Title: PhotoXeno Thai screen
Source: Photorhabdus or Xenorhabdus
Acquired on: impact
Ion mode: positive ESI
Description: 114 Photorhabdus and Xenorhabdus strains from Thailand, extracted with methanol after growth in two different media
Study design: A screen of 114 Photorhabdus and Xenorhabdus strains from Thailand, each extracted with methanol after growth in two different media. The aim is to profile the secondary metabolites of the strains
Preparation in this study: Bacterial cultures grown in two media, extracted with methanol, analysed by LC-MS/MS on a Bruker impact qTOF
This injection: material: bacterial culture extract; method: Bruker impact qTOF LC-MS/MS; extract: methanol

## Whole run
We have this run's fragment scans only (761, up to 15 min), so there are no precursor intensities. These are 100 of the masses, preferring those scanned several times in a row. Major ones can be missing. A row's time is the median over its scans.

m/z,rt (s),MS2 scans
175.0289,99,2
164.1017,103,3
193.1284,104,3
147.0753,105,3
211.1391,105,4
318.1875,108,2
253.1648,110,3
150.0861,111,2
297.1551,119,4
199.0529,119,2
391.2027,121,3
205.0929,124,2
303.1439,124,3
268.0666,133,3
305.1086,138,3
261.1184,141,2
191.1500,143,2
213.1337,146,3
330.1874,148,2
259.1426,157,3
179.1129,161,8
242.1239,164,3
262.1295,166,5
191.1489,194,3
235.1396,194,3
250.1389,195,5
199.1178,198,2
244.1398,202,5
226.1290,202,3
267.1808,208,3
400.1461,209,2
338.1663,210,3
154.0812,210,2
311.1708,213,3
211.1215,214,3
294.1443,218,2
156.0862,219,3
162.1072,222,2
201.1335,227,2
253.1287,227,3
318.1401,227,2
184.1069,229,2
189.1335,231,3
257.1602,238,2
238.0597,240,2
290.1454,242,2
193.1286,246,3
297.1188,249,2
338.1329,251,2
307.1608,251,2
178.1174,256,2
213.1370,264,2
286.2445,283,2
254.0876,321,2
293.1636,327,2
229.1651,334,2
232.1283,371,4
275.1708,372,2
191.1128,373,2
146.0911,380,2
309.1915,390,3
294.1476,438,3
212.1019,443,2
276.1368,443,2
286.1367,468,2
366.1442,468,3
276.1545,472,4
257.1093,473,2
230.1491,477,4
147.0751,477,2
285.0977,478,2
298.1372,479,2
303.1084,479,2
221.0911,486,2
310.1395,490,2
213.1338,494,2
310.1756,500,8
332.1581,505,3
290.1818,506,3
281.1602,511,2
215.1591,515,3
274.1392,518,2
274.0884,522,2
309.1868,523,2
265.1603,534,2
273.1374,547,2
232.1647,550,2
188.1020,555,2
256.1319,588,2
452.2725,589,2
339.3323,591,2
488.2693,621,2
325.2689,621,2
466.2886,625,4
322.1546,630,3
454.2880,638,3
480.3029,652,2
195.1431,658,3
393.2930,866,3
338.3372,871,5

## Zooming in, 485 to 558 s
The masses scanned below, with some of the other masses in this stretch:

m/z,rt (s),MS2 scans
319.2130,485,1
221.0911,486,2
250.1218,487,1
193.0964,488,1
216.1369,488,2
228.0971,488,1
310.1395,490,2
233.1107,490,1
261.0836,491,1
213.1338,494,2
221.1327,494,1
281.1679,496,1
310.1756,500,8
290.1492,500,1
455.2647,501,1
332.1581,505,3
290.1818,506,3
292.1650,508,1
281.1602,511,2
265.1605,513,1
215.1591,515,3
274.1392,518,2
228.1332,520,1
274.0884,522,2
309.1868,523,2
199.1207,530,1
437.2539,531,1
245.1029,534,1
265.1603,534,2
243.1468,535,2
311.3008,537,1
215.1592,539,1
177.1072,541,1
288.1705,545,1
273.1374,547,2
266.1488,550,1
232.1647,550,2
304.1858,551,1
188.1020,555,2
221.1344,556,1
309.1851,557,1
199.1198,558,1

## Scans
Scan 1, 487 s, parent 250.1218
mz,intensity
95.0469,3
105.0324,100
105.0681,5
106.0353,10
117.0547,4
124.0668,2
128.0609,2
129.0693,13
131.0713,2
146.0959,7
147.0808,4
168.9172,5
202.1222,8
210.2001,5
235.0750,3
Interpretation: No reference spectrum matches. Formula candidates: C17H16NO+ 0.90. The first would be C17H15NO as [M+H]+. Assuming C17H16NO+: peaks explained: 147.0808 C10H11O+, 146.0959 C10H12N+, 105.0681 C8H9+, 105.0324 C7H5O+.

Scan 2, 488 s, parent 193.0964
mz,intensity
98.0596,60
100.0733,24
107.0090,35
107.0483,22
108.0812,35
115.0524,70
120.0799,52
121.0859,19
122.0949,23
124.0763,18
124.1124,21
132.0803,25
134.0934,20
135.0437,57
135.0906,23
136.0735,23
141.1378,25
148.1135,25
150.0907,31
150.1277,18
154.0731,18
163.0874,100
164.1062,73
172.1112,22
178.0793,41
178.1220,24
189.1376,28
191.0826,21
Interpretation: Ion formula probably C10H13N2O2+. Estimated probability 0.53.
Annotated peaks:
163.0874 = C9H11N2O+
150.0907 = C9H12NO+
136.0735 = C8H10NO+
135.0906 = C8H11N2+
135.0437 = C8H7O2+
132.0803 = C9H10N+
124.0763 = C7H10NO+
122.0949 = C8H12N+
120.0799 = C8H10N+
115.0524 = C9H7+
108.0812 = C7H10N+
107.0483 = C7H7O+
100.0733 = C5H10NO+
98.0596 = C5H8NO+

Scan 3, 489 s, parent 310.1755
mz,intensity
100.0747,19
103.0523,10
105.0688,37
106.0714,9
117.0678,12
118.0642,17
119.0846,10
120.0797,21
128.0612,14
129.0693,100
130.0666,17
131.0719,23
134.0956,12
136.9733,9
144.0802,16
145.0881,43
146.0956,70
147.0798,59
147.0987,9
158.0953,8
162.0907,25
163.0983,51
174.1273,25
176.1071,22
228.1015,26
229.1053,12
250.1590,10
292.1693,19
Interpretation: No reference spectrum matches. Formula candidates: C20H24NO2+ 0.33.

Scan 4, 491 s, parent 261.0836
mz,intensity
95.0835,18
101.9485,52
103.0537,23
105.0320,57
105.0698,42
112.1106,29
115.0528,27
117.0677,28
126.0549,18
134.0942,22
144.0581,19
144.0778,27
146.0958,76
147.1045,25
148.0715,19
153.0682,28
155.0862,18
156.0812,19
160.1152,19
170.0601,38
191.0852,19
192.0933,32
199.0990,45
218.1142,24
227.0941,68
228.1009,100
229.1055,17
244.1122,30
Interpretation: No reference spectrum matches. No formula scored well. Precursor loses H2S to 227.0941.

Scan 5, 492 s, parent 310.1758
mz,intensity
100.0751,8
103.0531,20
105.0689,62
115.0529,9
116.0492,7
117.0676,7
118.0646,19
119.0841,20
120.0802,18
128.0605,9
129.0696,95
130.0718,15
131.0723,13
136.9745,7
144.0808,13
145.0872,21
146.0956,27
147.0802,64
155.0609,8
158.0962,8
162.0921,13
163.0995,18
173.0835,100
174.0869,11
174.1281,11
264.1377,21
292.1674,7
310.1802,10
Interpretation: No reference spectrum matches. Formula candidates: C20H24NO2+ 0.79; C15H24N3O4+ 0.09; C13H29NO5P+ 0.09. The first would be C20H23NO2 as [M+H]+. Assuming C20H24NO2+: assigned product ions: 292.1674 C20H22NO+, 264.1377 C18H18NO+, 174.1281 C12H16N+, 162.0921 C10H12NO+, 158.0962 C11H12N+, 147.0802 C10H11O+, 146.0956 C10H12N+, 120.0802 C8H10N+, 119.0841 C9H11+, 118.0646 C8H8N+, 117.0676 C9H9+, 116.0492 C8H6N+, 115.0529 C9H7+, 105.0689 C8H9+, 103.0531 C8H7+, 100.0751 C5H10NO+.

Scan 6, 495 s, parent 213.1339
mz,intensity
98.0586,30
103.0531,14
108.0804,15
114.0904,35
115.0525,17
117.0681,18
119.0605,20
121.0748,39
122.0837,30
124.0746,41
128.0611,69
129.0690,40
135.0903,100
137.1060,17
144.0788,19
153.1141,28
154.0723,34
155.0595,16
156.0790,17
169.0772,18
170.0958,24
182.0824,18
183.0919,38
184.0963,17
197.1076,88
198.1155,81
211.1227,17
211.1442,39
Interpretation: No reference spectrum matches. No formula scored well. Precursor loses C2H4O2 to 153.1141.

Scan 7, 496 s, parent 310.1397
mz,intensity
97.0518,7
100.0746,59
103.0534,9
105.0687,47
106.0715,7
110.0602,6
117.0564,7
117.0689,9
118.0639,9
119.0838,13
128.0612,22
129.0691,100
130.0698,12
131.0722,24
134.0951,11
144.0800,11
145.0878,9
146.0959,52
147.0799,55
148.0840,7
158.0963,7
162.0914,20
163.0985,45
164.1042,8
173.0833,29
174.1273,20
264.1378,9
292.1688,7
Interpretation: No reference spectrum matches. Formula candidates: C19H20NO3+ 0.59; C14H20N3O5+ 0.10. The first would be C19H19NO3 as [M+H]+. Assuming C19H20NO3+: assigned product ions: 264.1378 C18H18NO+, 174.1273 C12H16N+, 162.0914 C10H12NO+, 158.0963 C11H12N+, 147.0799 C10H11O+, 146.0959 C10H12N+, 134.0951 C9H12N+, 119.0838 C9H11+, 118.0639 C8H8N+, 117.0689 C9H9+, 110.0602 C6H8NO+, 105.0687 C8H9+, 103.0534 C8H7+, 100.0746 C5H10NO+.

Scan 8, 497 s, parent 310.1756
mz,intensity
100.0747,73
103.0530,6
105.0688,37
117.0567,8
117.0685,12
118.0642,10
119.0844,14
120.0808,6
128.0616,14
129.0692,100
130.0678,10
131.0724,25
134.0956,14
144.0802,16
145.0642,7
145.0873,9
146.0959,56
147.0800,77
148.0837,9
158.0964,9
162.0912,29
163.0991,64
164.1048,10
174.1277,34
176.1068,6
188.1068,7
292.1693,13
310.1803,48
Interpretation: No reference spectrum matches. Formula candidates: C20H24NO2+ 0.40; C13H29NO5P+ 0.16.

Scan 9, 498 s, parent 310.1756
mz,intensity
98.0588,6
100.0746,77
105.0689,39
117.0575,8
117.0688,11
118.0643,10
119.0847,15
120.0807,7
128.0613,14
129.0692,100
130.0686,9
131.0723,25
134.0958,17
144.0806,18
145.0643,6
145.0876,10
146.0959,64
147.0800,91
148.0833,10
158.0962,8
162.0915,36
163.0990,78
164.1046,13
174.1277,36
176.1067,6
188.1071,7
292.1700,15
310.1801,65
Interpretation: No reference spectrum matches. Formula candidates: C20H24NO2+ 0.37; C13H29NO5P+ 0.16.

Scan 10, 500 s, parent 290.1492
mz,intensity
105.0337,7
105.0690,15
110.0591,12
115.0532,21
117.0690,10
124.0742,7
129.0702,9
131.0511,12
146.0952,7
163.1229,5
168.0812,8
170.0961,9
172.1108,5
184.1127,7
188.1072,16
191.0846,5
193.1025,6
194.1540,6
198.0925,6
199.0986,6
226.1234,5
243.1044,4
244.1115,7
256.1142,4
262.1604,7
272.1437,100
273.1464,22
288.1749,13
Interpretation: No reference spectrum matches. Formula candidates: C20H20NO+ 0.32.

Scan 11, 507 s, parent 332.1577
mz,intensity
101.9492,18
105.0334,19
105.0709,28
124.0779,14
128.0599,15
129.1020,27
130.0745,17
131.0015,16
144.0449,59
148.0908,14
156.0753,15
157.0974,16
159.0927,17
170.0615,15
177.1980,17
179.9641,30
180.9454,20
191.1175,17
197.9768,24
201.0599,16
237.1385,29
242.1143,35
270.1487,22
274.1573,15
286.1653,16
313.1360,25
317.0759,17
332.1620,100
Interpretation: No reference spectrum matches. No formula scored well.

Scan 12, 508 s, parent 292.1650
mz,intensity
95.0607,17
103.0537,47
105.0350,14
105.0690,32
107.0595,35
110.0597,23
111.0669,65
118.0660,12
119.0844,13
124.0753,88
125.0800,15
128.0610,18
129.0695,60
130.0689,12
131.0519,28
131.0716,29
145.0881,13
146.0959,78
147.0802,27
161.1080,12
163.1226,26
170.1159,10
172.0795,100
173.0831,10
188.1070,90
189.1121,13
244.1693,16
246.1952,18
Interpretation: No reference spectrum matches. No formula scored well. Precursor loses C5H7NO3 to 163.1226. Low-mass fragments fit 95.0607 C5H7N2+.

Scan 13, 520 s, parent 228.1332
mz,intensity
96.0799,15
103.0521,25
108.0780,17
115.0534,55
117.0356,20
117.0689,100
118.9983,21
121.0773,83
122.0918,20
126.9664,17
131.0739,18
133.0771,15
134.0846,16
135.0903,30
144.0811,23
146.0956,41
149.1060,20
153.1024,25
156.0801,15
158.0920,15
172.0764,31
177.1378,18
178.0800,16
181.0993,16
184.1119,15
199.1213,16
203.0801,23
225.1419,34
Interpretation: [M+Na]+ of C13H19NO; best candidate, uncertain: Amfepramone, CCN(CC)C(C)C(=O)c1ccccc1.

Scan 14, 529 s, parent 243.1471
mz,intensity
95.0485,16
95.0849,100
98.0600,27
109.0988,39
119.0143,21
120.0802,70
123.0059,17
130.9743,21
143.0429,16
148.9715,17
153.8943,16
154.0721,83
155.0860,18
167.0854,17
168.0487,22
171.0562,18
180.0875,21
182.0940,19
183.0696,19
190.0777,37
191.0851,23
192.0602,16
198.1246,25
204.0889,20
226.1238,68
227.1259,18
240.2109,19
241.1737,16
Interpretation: Ion formula probably C15H19N2O+.

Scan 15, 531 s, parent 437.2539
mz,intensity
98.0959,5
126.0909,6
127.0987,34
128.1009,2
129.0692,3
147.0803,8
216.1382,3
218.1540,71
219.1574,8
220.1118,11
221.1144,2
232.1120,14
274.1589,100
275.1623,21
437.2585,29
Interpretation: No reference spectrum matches. Formula candidates: C25H33N4O3+ 0.11.

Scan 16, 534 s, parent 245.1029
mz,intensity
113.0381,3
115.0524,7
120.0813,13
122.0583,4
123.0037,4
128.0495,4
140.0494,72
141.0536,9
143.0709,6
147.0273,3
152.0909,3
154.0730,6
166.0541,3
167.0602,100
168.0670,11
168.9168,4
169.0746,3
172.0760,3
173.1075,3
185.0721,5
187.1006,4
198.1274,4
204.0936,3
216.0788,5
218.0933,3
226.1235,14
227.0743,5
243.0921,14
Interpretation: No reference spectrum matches. Formula candidates: C12H13N4O2+ 0.15; C17H13N2+ 0.10.

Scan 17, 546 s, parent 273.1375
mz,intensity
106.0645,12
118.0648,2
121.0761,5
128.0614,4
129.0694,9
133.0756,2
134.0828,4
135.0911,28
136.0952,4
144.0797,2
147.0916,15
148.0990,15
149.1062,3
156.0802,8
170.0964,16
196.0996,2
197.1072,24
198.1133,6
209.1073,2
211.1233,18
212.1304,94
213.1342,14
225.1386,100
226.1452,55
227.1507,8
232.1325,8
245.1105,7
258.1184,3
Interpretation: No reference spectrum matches. Formula candidates: C16H18FN2O+ 0.18.

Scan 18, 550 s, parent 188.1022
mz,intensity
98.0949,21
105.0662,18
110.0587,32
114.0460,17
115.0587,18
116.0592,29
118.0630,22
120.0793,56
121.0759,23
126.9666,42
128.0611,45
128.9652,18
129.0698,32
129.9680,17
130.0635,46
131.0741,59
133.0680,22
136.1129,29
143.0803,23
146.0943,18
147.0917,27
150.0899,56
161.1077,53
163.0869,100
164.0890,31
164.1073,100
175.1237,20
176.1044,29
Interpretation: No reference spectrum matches. No formula scored well. Precursor loses CH3NO to 143.0803. Low-mass fragments fit 98.0949 C6H12N+.

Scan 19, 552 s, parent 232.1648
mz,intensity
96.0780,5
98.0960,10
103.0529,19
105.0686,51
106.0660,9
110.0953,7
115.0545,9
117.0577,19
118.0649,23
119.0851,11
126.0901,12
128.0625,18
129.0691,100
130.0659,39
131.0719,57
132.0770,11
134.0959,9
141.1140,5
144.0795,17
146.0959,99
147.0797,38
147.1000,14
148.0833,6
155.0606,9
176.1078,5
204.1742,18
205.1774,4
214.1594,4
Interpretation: C15H22NO+; most likely C15H21NO as [M+H]+. No structure assigned. Estimated probability 0.83.
Annotated peaks:
214.1594 = C15H20N+
204.1742 = C14H22N+
176.1078 = C11H14NO+
147.0797 = C10H11O+
146.0959 = C10H12N+
134.0959 = C9H12N+
130.0659 = C9H8N+
126.0901 = C7H12NO+
119.0851 = C9H11+
118.0649 = C8H8N+
115.0545 = C9H7+
110.0953 = C7H12N+
106.0660 = C7H8N+
105.0686 = C8H9+
103.0529 = C8H7+
98.0960 = C6H12N+

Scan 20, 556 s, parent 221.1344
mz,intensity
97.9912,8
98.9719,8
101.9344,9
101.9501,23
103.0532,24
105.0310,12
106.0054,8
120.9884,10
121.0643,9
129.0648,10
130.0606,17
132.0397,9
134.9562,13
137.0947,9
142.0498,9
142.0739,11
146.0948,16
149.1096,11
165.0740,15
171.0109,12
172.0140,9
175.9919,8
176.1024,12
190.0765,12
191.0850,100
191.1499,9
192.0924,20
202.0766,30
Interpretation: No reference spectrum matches. No formula scored well. Precursor loses C4H8 to 165.0740.

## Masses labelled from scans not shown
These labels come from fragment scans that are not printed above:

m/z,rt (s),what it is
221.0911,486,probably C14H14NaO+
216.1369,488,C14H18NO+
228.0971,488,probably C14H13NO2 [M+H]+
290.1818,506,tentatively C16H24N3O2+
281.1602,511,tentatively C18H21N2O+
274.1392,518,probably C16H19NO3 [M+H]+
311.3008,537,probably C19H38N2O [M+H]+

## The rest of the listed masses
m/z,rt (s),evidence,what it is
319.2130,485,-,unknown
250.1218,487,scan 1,unknown
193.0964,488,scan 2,tentatively C10H13N2O2+
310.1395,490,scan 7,unknown
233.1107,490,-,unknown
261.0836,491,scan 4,unknown
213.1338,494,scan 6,unknown
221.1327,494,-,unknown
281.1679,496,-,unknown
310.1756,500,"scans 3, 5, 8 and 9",unknown
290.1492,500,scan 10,unknown
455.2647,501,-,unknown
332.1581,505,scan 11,unknown
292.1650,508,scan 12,unknown
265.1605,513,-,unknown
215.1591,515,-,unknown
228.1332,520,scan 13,"tentatively Amfepramone, C13H19NO [M+Na]+"
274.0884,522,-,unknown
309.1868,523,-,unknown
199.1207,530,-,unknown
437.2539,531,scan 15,unknown
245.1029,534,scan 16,unknown
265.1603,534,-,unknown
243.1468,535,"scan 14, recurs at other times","tentatively C15H19N2O+ (perhaps background, or a peak's tail)"
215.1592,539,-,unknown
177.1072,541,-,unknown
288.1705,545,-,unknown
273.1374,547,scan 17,unknown
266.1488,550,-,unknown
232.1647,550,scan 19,probably C15H21NO [M+H]+
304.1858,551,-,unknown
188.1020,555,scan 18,unknown
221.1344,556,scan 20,unknown
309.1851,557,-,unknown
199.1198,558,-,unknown